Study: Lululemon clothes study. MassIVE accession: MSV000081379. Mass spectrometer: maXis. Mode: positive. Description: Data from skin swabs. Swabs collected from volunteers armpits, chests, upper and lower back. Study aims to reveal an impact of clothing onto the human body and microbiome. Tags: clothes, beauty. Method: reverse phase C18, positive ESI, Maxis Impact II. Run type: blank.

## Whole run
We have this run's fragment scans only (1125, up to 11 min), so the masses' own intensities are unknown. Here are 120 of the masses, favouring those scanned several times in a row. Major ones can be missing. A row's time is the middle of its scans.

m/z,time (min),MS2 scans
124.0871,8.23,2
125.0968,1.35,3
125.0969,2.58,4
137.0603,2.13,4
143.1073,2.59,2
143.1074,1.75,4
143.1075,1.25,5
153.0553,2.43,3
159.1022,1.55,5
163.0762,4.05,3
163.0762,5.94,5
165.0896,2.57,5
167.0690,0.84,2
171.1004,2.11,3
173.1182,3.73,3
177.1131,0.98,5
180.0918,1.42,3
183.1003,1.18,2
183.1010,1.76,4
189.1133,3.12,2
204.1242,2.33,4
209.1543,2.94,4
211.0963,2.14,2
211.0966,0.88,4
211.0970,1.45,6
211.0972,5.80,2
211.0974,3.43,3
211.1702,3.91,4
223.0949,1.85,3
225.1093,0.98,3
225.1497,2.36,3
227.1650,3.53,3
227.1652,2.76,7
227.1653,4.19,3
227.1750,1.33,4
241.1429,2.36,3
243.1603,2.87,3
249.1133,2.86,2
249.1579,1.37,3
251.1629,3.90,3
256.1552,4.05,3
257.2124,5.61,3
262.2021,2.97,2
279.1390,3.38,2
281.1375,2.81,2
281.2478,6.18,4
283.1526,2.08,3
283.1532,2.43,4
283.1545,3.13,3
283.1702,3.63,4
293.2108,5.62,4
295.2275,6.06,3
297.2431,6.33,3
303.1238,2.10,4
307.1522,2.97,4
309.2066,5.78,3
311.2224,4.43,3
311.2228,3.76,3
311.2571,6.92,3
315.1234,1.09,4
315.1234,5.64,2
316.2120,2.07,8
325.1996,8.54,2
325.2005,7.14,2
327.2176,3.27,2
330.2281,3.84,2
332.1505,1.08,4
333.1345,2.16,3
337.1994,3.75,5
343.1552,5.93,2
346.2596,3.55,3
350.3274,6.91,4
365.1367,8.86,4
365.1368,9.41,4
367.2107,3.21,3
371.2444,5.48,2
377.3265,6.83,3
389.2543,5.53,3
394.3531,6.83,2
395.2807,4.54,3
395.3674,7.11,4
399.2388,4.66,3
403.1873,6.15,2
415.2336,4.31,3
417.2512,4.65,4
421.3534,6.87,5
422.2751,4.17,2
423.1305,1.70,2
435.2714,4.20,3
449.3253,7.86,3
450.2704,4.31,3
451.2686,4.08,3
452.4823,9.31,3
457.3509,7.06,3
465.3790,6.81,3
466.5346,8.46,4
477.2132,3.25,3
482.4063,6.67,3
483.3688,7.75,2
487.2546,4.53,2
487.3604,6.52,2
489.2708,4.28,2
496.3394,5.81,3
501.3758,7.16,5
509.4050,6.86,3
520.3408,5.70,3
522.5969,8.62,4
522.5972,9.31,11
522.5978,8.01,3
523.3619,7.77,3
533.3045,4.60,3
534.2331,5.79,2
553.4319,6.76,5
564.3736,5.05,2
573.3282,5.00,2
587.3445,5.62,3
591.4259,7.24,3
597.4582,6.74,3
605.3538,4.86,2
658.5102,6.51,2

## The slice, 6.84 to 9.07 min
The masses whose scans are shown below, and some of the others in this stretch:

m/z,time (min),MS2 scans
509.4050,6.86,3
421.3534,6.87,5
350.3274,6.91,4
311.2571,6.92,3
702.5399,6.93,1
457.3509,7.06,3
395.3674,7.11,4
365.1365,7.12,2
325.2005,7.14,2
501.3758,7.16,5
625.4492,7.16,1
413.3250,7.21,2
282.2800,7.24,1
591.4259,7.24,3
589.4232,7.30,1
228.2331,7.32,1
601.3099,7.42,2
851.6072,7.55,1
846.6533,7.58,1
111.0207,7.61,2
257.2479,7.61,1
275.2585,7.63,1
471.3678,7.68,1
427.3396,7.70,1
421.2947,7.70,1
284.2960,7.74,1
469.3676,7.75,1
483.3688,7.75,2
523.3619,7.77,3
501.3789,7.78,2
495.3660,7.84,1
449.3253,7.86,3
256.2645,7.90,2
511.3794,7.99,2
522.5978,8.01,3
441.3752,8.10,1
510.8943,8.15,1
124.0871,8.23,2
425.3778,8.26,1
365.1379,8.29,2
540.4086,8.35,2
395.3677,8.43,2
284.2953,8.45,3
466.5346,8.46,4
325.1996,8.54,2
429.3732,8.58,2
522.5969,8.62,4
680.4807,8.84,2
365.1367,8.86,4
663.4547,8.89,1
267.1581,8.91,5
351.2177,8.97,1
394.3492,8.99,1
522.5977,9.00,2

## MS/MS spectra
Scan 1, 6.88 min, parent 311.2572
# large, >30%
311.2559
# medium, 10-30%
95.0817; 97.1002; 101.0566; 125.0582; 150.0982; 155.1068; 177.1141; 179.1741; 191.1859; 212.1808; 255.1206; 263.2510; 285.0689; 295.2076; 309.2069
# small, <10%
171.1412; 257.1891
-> Ion formula probably C19H35O3+. This scan alone may not settle the call. Some main peaks are unassigned, so the spectrum may be mixed.

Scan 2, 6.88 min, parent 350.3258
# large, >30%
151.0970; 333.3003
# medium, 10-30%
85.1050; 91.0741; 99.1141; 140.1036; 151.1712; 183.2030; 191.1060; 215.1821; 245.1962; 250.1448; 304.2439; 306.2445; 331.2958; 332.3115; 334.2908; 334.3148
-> Tentatively 2-[2-(2-tridecoxyethoxy)ethoxy]ethanol, CCCCCCCCCCCCCOCCOCCOCCO or a related isomer (C19H40O4, [M+NH4]+). Some main peaks are unassigned, so the spectrum may be mixed.

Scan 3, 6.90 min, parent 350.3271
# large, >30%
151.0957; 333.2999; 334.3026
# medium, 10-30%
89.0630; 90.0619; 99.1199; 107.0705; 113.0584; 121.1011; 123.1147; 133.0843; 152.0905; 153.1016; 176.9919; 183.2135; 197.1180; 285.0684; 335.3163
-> Ion formula probably C19H44NO4+.
Candidates for C19H40O4 [M+NH4]+, with the chance of each: 2-[2-(2-tridecoxyethoxy)ethoxy]ethanol, CCCCCCCCCCCCCOCCOCCOCCO: 0.45; none of these: 0.55
Annotated peaks: 333.2999 C19H41O4+; 152.0905 C5H14NO4+; 151.0957 C6H15O4+; 121.1011 C9H13+; 113.0584 C6H9O2+; 107.0705 C4H11O3+

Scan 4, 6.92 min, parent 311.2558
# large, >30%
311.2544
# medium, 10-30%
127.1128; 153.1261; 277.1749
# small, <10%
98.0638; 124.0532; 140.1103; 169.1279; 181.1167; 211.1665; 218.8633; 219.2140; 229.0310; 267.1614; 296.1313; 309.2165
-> Ion formula probably C19H35O3+. This scan alone may not settle the call.

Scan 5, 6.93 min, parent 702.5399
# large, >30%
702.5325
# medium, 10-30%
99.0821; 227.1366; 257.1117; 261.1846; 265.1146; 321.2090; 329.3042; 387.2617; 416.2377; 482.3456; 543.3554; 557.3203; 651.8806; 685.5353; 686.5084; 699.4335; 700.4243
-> Ion formula probably C35H76NO12+. This scan alone may not settle the call.

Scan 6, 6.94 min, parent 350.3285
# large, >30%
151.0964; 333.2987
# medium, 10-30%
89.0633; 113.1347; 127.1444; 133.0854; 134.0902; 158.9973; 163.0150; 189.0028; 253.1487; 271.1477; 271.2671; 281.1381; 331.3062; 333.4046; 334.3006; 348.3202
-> Tentatively 2-[2-(2-tridecoxyethoxy)ethoxy]ethanol, CCCCCCCCCCCCCOCCOCCOCCO or a related isomer (C19H40O4, [M+NH4]+).
Annotated peaks: 333.2987 C19H41O4+; 151.0964 C6H15O4+

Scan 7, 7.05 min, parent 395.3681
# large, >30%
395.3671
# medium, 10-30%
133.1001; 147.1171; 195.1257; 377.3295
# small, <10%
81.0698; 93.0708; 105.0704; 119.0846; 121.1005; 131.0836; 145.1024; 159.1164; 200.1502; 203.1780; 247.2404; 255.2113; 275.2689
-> Ion formula probably C29H47+. This scan alone may not settle the call.

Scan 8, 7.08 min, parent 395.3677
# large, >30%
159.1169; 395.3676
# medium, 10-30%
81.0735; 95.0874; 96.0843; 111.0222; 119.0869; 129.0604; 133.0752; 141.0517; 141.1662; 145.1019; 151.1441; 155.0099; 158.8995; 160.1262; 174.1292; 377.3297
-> Ion formula probably C29H47+. This scan alone may not settle the call. Some main peaks are unassigned, so the spectrum may be mixed.

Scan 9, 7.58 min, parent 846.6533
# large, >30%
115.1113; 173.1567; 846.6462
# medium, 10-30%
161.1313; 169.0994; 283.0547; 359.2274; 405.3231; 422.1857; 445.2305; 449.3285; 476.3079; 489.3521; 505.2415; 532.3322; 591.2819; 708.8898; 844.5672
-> Ion formula probably C43H92NO14+. This ion alone may not settle the call.

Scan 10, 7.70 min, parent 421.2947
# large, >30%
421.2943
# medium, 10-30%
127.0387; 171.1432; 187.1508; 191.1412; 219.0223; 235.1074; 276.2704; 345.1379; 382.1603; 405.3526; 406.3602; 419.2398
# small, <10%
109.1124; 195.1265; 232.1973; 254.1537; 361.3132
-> Ion formula probably C23H42NaO5+. This ion alone may not settle the call.

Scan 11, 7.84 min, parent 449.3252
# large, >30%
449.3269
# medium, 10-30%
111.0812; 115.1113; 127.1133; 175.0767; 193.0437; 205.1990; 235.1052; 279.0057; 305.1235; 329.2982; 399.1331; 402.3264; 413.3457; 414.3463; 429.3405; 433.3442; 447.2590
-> Ion formula probably C27H45O5+.

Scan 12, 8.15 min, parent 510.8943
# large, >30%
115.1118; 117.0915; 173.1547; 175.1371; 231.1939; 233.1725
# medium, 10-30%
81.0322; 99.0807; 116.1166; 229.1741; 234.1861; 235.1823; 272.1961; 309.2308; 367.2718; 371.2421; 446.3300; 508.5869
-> Low-mass fragments fit 116.1166 C5H14N3+.

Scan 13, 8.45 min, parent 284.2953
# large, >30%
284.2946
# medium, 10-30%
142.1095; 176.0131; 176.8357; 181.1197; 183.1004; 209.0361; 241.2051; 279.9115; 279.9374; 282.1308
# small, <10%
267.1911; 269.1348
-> The ion is C18H38NO+. This scan alone may not settle the call. Some main peaks are unassigned, so the spectrum may be mixed.

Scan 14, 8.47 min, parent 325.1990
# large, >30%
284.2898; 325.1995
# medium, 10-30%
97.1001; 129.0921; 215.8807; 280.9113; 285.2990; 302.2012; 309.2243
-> Ion formula probably C18H29O5+. This spectrum alone may not be enough to confirm it.

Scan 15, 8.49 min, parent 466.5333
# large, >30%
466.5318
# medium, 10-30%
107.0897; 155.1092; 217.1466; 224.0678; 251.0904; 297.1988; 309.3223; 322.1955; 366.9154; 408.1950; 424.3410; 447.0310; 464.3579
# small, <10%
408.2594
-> Ion formula probably C32H68N+. This scan alone may not settle the call. Some main peaks are unassigned, so the spectrum may be mixed.

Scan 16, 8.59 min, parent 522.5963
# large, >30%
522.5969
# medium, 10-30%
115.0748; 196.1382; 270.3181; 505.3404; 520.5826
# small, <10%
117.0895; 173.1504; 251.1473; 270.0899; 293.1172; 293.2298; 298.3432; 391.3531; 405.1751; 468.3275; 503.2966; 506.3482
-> Ion formula probably C36H76N+.

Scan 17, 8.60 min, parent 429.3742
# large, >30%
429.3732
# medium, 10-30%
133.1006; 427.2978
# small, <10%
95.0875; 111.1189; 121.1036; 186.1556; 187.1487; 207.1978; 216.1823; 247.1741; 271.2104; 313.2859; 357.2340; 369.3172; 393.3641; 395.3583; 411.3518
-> Ion formula probably C29H49O2+. This scan alone may not settle the call.

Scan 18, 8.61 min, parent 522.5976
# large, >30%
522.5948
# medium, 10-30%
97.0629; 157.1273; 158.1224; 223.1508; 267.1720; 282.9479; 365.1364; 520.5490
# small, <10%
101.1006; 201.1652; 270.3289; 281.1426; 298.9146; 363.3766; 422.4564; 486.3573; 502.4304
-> Ion formula probably C36H76N+.

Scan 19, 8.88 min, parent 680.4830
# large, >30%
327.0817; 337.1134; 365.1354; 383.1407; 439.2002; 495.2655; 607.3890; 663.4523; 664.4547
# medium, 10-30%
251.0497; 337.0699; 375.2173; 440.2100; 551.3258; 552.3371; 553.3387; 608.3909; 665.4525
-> Ion formula probably C42H67NO4P+. This ion alone may not settle the call.
Annotated peaks: 664.4547 C41H63NO4P+; 663.4523 C42H64O4P+; 608.3909 C37H55NO4P+; 607.3890 C38H56O4P+; 553.3387 C34H50O4P+; 551.3258 C34H48O4P+; 495.2655 C30H40O4P+; 439.2002 C26H32O4P+; 383.1407 C22H24O4P+

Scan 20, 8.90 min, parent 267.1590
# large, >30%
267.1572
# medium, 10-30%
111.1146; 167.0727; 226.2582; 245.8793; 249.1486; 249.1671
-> Ion formula probably C15H23O4+. This scan alone may not settle the call.

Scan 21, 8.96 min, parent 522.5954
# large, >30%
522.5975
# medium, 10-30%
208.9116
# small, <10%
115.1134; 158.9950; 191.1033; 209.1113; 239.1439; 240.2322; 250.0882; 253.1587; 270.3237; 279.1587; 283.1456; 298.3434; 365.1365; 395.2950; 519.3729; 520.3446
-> Ion formula probably C36H76N+. This scan alone may not settle the call.

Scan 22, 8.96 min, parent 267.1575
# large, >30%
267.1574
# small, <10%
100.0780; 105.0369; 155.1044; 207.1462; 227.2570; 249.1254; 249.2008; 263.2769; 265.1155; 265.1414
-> Ion formula probably C15H23O4+. This scan alone may not settle the call.

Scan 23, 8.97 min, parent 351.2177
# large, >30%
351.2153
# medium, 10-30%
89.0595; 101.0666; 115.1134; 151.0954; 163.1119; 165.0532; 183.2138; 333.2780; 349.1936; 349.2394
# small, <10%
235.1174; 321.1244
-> Low-mass fragments fit 115.1134 C7H15O+, 89.0595 C4H9O2+. Commonly read as 89.0595 (polyethylene glycol unit), though other structures fit.

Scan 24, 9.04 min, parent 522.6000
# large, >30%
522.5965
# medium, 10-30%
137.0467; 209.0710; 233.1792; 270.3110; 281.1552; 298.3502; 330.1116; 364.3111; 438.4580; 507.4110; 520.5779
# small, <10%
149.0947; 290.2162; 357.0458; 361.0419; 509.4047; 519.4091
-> Ion formula probably C36H76N+. This scan alone may not settle the call.

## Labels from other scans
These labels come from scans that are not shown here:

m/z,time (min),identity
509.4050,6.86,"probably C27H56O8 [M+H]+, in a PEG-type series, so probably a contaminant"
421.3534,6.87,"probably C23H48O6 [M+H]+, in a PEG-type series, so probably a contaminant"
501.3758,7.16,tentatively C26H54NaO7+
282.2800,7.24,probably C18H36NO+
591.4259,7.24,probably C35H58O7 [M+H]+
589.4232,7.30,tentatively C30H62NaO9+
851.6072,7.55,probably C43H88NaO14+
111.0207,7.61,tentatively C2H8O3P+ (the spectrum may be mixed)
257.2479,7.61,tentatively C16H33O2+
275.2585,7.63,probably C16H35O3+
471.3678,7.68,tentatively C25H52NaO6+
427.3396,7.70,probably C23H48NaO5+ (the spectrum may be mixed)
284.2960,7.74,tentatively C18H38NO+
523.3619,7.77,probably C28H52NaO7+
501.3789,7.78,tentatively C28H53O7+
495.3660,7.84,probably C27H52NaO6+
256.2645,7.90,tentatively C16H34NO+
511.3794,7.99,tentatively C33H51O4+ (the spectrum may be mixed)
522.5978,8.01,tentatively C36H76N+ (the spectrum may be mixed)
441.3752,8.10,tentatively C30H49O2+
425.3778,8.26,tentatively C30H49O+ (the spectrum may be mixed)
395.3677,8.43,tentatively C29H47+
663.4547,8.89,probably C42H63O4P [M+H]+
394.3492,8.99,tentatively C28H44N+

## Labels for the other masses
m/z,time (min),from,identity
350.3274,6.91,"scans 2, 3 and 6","tentatively 2-[2-(2-tridecoxyethoxy)ethoxy]ethanol or an isomer, C19H40O4 [M+NH4]+ (the spectrum may be mixed), usually a lab contaminant"
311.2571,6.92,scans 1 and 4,tentatively C19H35O3+ (the spectrum may be mixed)
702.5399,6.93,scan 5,tentatively C35H76NO12+
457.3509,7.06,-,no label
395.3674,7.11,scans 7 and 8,tentatively C29H47+
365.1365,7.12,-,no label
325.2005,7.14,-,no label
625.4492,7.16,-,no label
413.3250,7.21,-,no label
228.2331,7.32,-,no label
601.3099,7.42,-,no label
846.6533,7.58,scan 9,tentatively C43H92NO14+
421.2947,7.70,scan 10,tentatively C23H42NaO5+
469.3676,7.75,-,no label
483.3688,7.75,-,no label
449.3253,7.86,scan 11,tentatively C27H45O5+
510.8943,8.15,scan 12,no label
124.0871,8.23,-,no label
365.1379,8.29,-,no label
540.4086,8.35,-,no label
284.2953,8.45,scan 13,probably C18H38NO+ (the spectrum may be mixed)
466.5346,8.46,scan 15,tentatively C32H68N+ (the spectrum may be mixed)
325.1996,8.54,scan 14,tentatively C18H29O5+
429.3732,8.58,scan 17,tentatively C29H49O2+
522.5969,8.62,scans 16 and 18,tentatively C36H76N+
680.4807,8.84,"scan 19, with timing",probably [M+NH4]+ of the molecule that gives 663.4547 (C42H63O4P)
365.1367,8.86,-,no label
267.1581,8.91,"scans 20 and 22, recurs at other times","tentatively C15H23O4+ (perhaps background, or a peak's tail)"
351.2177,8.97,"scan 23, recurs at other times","no label (perhaps background, or a peak's tail)"
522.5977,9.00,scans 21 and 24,tentatively C36H76N+

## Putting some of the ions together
- At 8.89 min, 2 masses probably come from one molecule, C42H63O4P: 663.4547 [M+H]+ and 680.4807 [M+NH4]+.